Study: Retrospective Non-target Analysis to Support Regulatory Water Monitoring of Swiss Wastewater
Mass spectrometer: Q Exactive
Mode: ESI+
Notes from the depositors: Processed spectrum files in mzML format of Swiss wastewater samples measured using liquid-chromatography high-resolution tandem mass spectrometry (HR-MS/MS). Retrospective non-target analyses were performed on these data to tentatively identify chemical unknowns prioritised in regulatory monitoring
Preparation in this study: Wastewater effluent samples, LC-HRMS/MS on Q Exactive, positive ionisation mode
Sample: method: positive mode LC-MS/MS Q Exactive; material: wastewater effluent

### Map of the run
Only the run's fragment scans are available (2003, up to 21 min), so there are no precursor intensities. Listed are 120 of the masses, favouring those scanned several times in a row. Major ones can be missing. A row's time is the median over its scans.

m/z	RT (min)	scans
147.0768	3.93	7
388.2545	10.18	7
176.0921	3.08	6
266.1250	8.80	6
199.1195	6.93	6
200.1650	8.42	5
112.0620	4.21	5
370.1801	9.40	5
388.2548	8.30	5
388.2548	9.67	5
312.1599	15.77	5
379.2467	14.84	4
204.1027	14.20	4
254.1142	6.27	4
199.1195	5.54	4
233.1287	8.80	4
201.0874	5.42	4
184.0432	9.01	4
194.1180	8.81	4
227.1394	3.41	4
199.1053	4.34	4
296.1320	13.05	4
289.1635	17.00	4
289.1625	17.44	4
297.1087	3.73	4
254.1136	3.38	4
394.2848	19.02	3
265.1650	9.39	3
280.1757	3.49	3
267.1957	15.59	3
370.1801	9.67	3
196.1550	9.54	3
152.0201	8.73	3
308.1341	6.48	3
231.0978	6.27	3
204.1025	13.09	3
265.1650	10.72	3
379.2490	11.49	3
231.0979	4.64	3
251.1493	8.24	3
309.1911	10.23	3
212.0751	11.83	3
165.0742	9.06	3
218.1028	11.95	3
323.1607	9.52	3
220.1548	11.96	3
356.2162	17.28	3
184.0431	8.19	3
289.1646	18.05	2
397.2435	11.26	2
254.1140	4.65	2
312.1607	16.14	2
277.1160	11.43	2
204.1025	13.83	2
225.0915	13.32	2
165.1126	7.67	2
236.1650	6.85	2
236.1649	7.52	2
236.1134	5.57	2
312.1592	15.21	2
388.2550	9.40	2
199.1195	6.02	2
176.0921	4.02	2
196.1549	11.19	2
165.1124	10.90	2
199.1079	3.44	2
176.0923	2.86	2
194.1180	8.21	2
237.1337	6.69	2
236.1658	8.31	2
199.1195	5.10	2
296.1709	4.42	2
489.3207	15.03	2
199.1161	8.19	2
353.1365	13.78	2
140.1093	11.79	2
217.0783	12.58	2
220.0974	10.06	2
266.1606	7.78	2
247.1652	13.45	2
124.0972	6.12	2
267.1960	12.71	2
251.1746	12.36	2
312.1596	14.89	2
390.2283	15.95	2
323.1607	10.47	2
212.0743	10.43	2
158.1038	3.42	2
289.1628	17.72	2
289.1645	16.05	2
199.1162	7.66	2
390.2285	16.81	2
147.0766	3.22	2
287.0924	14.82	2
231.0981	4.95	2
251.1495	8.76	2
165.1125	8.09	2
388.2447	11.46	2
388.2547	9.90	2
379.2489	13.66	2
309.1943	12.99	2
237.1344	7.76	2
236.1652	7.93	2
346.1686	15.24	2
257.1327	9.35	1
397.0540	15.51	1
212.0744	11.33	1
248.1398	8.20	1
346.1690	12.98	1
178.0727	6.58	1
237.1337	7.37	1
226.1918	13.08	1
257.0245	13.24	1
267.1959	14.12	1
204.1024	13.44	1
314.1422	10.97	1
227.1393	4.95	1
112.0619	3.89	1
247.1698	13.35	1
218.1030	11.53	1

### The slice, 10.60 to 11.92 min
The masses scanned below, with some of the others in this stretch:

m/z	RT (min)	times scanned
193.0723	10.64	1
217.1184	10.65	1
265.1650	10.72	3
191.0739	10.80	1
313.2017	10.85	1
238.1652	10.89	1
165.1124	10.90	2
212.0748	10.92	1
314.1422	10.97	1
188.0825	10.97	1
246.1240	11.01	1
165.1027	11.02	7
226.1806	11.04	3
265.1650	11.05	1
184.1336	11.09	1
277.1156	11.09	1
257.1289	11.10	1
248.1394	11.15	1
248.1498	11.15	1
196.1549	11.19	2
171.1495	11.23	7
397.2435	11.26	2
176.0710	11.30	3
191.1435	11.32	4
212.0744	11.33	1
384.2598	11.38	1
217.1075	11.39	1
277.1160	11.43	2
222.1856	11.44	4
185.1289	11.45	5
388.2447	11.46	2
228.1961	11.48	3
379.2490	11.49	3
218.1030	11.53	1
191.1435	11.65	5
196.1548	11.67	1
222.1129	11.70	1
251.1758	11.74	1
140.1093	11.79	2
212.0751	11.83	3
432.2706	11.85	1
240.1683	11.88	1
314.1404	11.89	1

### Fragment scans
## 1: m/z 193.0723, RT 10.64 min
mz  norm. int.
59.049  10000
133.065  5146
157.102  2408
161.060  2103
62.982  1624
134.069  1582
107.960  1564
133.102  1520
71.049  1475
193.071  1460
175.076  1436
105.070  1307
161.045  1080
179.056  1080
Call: Mass differences fit CH4O to 161.045. Small ions: 161.045 C6H9O5+, 71.049 C4H7O+, 59.049 C3H7O+.

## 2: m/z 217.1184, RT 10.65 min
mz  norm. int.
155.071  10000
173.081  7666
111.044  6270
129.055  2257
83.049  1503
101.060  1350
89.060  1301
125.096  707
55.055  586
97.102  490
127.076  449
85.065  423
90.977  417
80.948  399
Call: Formula candidates: C9H17N2O4+, score 0.27. Small ions: 173.081 C8H13O4+, 155.071 C8H11O3+, 129.055 C6H9O3+, 125.096 C8H13O+, 111.044 C6H7O2+, 101.060 C5H9O2+, 89.060 C4H9O2+, 83.049 C5H7O+, 55.055 C4H7+.

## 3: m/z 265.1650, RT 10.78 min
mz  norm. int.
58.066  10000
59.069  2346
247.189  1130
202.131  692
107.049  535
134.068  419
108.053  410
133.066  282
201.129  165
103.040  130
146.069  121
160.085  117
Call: Tentative composition C12H25O6+. This scan alone may not settle the call. Some main peaks are unassigned, so the spectrum may be mixed.

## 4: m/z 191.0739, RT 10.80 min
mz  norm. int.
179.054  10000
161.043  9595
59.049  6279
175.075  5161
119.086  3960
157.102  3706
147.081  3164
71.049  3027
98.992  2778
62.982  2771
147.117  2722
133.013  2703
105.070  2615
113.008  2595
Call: Small ions: 71.049 C4H7O+, 59.049 C3H7O+.

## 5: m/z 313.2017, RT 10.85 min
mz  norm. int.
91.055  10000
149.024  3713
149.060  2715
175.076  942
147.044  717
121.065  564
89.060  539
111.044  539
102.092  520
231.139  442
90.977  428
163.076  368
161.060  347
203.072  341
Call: Tentative composition C17H29O5+. The call may need more than this one scan. (p = 0.54).
Fragment ions: 231.139 = C15H19O2+ | 149.060 = C9H9O2+ | 149.024 = C8H5O3+ | 147.044 = C9H7O2+ | 121.065 = C8H9O+ | 111.044 = C6H7O2+ | 91.055 = C7H7+

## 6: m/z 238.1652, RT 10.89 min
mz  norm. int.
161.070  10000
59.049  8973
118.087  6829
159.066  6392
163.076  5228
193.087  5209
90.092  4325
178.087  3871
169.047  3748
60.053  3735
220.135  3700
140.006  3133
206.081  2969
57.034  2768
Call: Small ions: 118.087 C5H12NO2+, 90.092 C4H12NO+, 59.049 C3H7O+.

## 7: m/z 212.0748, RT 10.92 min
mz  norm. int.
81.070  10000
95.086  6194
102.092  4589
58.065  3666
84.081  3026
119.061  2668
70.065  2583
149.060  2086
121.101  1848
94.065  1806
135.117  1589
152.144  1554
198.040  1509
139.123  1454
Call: Tentative composition C10H14NO2S+. The call may need more than this one scan. (p = 0.81).
Fragment ions: 149.060 = C9H9O2+ (CH5NS lost) | 121.101 = C9H13+ (CHNO2S lost) | 95.086 = C7H11+ | 94.065 = C6H8N+ | 84.081 = C5H10N+ | 81.070 = C6H9+ | 70.065 = C4H8N+ | 58.065 = C3H8N+
Ranked candidates for C10H13NO2S [M+H]+: 0.54 1-(benzenesulfonyl)pyrrolidine, O=S(=O)(c1ccccc1)N1CCCC1 | 0.46 not listed

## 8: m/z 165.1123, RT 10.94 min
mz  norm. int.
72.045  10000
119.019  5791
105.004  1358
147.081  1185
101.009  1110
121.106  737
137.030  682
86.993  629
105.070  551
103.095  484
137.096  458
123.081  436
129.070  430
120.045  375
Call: Unassigned.

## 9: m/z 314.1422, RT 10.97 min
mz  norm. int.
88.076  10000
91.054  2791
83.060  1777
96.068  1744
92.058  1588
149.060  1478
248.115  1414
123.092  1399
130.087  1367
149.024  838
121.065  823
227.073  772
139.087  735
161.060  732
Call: Small ions: 130.087 C6H12NO2+, 123.092 C7H11N2+, 121.065 C8H9O+, 91.054 C7H7+, 88.076 C4H10NO+, 83.060 C4H7N2+.

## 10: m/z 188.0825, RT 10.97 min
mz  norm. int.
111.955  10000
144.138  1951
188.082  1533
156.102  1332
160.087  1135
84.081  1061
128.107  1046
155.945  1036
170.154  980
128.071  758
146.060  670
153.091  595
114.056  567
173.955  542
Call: Mass differences fit CO to 160.087. Small ions: 160.087 C9H10N3+, 128.107 C7H14NO+, 84.081 C5H10N+.

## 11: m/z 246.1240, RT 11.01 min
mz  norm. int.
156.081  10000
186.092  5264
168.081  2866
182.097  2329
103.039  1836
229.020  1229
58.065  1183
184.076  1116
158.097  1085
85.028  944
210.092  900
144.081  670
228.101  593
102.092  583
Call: Formula candidates: C13H16N3O2+, score 0.22. Small ions: 158.097 C11H12N+, 156.081 C11H10N+, 144.081 C10H10N+, 102.092 C5H12NO+, 85.028 C4H5O2+, 58.065 C3H8N+.

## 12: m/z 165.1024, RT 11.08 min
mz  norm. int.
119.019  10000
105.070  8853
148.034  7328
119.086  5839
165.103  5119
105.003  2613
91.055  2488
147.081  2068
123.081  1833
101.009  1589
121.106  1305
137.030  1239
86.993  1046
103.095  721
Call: Ion formula C9H13N2O+; adduct and structure open.

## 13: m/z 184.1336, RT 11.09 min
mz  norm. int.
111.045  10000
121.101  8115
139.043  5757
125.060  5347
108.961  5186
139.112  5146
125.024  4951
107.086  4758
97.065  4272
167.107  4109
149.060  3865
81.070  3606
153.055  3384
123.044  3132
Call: Ion formula C10H18NO2+; adduct and structure open. (p = 1.00).
Fragment ions: 167.107 = C10H15O2+ (NH3 lost) | 139.112 = C9H15O+ (CH3NO lost) | 125.060 = C7H9O2+ (C3H9N lost) | 121.101 = C9H13+ (CH5NO2 lost) | 111.045 = C6H7O2+ (C4H11N lost) | 107.086 = C8H11+ (C2H7NO2 lost) | 97.065 = C6H9O+ (C4H9NO lost) | 81.070 = C6H9+

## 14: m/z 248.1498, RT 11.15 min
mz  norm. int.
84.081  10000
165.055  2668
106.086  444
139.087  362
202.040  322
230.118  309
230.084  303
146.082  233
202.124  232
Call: Tentative composition C11H22NO5+. The call may need more than this one scan. (p = 0.54).
Fragment ions: 106.086 = C4H12NO2+ | 84.081 = C5H10N+
Ranked candidates for C11H21NO5 [M+H]+: 0.13 7-[bis(2-hydroxyethyl)amino]-7-oxoheptanoic acid, O=C(O)CCCCCC(=O)N(CCO)CCO | 0.04 O=C(O)CCCCCC(=O)OCCNCCO (in silico) | 0.83 not listed

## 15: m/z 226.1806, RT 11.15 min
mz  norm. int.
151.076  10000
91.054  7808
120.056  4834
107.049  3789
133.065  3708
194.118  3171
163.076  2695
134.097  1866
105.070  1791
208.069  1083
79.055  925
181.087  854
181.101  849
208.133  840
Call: Tentative composition C13H24NO2+. The call may need more than this one scan.

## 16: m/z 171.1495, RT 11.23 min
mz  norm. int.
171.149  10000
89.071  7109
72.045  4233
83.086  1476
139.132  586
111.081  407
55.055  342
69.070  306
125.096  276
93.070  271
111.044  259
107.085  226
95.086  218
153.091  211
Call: Tentatively 3-Cyclohexyl-1,1-dimethylurea, CN(C)C(=O)NC1CCCCC1 (C9H18N2O, [M+H]+). (p = 0.64).
Fragment ions: 171.149 = C9H19N2O+ (precursor) | 111.081 = C7H11O+ (C2H8N2 lost) | 89.071 = C3H9N2O+ (C6H10 lost) | 83.086 = C6H11+ (C3H8N2O lost) | 72.045 = C3H6NO+ (C6H13N lost) | 69.070 = C5H9+ | 55.055 = C4H7+
Ranked candidates for C9H18N2O [M+H]+: 0.64 3-Cyclohexyl-1,1-dimethylurea, CN(C)C(=O)NC1CCCCC1 | 0.36 not listed

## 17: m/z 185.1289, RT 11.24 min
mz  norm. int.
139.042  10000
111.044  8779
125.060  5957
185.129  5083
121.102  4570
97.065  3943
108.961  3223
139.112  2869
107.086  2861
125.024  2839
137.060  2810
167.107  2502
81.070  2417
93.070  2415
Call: Tentative composition C9H17N2O2+. The call may need more than this one scan. (p = 0.74).
Fragment ions: 185.129 = C9H17N2O2+ (precursor) | 125.060 = C7H9O2+ (C2H8N2 lost) | 111.044 = C6H7O2+ (C3H10N2 lost) | 107.086 = C8H11+ (CH6N2O2 lost) | 97.065 = C6H9O+ (C3H8N2O lost) | 93.070 = C7H9+ (C2H8N2O2 lost) | 81.070 = C6H9+

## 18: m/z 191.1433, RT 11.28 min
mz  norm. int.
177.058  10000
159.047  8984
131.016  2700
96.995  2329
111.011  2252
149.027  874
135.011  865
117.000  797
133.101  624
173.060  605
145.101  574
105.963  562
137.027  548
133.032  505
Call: Tentative composition C13H19O+. Some main peaks are unassigned, so the spectrum may be mixed.

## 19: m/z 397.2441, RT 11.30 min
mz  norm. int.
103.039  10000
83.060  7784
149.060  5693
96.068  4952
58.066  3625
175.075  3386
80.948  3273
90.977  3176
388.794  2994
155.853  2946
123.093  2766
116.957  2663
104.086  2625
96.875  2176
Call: Small ions: 103.039 C4H7O3+, 83.060 C4H7N2+, 58.066 C3H8N+.

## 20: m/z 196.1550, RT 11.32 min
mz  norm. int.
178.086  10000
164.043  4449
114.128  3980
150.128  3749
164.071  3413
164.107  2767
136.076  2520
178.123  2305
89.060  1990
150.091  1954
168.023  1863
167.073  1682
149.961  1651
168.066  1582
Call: Unknown.

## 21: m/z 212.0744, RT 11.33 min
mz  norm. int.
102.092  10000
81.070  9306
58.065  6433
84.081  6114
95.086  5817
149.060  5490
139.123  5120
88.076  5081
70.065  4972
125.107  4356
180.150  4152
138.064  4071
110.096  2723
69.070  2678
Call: Formula candidates: C10H14NO2S+, score 0.60. If right, neutral C10H13NO2S, [M+H]+. Under C10H14NO2S+: assigned ions: 149.060 C9H9O2+, 110.096 C7H12N+, 95.086 C7H11+, 88.076 C4H10NO+, 84.081 C5H10N+, 81.070 C6H9+, 70.065 C4H8N+, 69.070 C5H9+, 58.065 C3H8N+.

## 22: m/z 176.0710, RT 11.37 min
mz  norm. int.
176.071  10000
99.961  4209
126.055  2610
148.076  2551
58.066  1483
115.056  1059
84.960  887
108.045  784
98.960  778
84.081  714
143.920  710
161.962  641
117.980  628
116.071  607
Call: Tentative composition C10H10NO2+. The call may need more than this one scan.

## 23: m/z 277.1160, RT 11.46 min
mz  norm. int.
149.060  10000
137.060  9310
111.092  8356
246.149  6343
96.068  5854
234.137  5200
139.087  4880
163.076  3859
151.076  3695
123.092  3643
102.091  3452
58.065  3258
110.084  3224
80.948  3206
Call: Small ions: 151.076 C9H11O2+, 139.087 C7H11N2O+, 123.092 C7H11N2+, 111.092 C6H11N2+, 102.091 C5H12NO+, 58.065 C3H8N+.

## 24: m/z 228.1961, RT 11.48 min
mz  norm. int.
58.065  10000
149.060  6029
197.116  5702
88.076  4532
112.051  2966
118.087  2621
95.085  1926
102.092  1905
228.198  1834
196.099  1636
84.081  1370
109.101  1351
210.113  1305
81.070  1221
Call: Tentative composition C13H26NO2+. (p = 0.81).
Fragment ions: 228.198 = C13H26NO2+ (precursor) | 118.087 = C5H12NO2+ | 109.101 = C8H13+ | 102.092 = C5H12NO+ | 95.085 = C7H11+ | 88.076 = C4H10NO+ | 84.081 = C5H10N+ | 81.070 = C6H9+ | 58.065 = C3H8N+

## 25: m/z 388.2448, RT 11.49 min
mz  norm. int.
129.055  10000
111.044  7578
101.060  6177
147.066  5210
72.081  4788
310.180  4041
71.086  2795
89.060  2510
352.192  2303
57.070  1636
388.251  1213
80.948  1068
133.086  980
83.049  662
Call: Formula candidates: C18H34N3O6+, score 0.57. If right, neutral C18H33N3O6, [M+H]+. Under C18H34N3O6+: assigned product ions: 147.066 C6H11O4+, 133.086 C6H13O3+, 129.055 C6H9O3+, 111.044 C6H7O2+, 101.060 C5H9O2+, 89.060 C4H9O2+, 83.049 C5H7O+, 72.081 C4H10N+, 71.086 C5H11+, 57.070 C4H9+.

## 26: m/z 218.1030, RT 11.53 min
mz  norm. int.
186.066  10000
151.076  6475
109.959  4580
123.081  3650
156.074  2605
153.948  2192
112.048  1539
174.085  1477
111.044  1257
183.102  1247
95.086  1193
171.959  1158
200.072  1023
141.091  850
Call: Small ions: 151.076 C9H11O2+, 141.091 C8H13O2+, 111.044 C6H7O2+.

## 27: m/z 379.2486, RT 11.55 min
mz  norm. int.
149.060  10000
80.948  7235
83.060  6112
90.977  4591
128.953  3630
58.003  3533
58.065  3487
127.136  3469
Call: Tentative composition C22H35O5+. This scan alone may not settle the call.

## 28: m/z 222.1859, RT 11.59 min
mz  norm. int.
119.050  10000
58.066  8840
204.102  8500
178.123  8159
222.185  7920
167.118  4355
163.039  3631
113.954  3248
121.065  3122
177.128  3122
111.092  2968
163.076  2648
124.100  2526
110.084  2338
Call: Ion formula C14H24NO+; adduct and structure open.

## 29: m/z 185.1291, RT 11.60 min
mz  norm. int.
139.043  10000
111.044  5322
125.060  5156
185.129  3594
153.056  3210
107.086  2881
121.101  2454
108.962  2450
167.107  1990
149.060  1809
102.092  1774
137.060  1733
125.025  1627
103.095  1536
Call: Tentative composition C9H17N2O2+.

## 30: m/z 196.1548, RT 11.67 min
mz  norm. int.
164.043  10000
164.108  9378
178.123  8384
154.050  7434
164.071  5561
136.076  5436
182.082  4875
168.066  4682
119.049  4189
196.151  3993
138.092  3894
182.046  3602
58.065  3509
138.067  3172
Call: Unknown.

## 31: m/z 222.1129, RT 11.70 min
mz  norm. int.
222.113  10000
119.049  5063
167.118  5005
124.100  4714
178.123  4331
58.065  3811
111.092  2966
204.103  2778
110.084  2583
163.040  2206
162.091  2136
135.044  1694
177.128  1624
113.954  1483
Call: Likely formula C12H15NO3 ([M+H]+, ion C12H16NO3+). This scan alone may not settle the call. (p = 0.77).
Fragment ions: 222.113 = C12H16NO3+ (precursor) | 204.103 = C12H14NO2+ (H2O lost) | 178.123 = C11H16NO+ (CO2 lost) | 163.040 = C9H7O3+ (C3H9N lost) | 162.091 = C10H12NO+ (C2H4O2 lost) | 135.044 = C8H7O2+ (C4H9NO lost) | 119.049 = C8H7O+ | 58.065 = C3H8N+

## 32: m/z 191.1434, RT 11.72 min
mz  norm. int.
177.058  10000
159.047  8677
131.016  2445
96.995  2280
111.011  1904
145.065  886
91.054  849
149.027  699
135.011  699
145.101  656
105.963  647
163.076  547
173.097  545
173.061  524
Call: Tentative composition C13H19O+. Some main peaks are unassigned, so the spectrum may be mixed.

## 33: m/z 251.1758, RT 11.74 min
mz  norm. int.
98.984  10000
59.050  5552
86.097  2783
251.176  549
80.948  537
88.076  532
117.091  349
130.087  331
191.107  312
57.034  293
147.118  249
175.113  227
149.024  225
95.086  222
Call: Tentative composition C14H23N2O2+. Some main peaks are unassigned, so the spectrum may be mixed.

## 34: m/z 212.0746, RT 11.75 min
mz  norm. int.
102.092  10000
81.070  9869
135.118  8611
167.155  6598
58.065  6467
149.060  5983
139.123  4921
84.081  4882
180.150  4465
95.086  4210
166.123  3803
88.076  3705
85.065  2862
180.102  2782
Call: Ion formula C10H14NO2S+; adduct and structure open. This scan alone may not settle the call.

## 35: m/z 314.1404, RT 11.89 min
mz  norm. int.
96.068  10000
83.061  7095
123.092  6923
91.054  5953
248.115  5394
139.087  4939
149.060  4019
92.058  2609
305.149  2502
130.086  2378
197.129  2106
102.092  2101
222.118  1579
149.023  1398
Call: Small ions: 130.086 C6H12NO2+, 123.092 C7H11N2+, 102.092 C5H12NO+, 91.054 C7H7+, 83.061 C4H7N2+.

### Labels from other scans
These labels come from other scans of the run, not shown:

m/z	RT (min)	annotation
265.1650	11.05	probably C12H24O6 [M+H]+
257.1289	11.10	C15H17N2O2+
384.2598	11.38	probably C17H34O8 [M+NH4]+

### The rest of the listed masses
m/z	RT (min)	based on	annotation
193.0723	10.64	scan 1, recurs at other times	unassigned (perhaps background, or a peak's tail)
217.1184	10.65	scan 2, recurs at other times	unassigned (perhaps background, or a peak's tail)
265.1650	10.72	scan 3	tentatively C12H25O6+ (the spectrum may be mixed)
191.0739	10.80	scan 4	unassigned
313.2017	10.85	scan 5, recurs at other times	tentatively C17H29O5+ (perhaps background, or a peak's tail)
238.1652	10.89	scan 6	unassigned
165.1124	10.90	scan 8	unassigned
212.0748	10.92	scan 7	tentatively C10H14NO2S+
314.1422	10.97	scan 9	unassigned
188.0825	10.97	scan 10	unassigned
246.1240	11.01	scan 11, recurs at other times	unassigned (perhaps background, or a peak's tail)
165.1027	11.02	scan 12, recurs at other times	probably C9H13N2O+ (perhaps background, or a peak's tail)
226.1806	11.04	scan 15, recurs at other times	tentatively C13H24NO2+ (perhaps background, or a peak's tail)
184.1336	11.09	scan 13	C10H18NO2+
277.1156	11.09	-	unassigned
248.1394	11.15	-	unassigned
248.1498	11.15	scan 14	tentatively C11H22NO5+
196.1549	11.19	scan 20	unassigned
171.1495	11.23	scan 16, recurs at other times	tentatively 3-Cyclohexyl-1,1-dimethylurea, C9H18N2O [M+H]+ (perhaps background, or a peak's tail)
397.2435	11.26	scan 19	unassigned
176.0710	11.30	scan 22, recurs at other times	tentatively C10H10NO2+ (perhaps background, or a peak's tail)
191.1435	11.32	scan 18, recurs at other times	tentatively C13H19O+ (the spectrum may be mixed) (perhaps background, or a peak's tail)
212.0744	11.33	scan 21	unassigned
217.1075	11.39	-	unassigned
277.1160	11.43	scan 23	unassigned
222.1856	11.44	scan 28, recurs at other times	probably C14H24NO+ (perhaps background, or a peak's tail)
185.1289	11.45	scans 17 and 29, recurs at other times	tentatively C9H17N2O2+ (perhaps background, or a peak's tail)
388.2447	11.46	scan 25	unassigned
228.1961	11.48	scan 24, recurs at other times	tentatively C13H26NO2+ (perhaps background, or a peak's tail)
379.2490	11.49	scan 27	tentatively C22H35O5+
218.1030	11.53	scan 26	unassigned
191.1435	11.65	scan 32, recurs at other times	tentatively C13H19O+ (the spectrum may be mixed) (perhaps background, or a peak's tail)
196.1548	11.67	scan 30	unassigned
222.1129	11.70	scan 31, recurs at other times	probably C12H15NO3 [M+H]+ (perhaps background, or a peak's tail)
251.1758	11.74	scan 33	tentatively C14H23N2O2+ (the spectrum may be mixed)
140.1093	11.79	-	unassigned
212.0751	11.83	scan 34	probably C10H14NO2S+
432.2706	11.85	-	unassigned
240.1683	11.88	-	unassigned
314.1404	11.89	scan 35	unassigned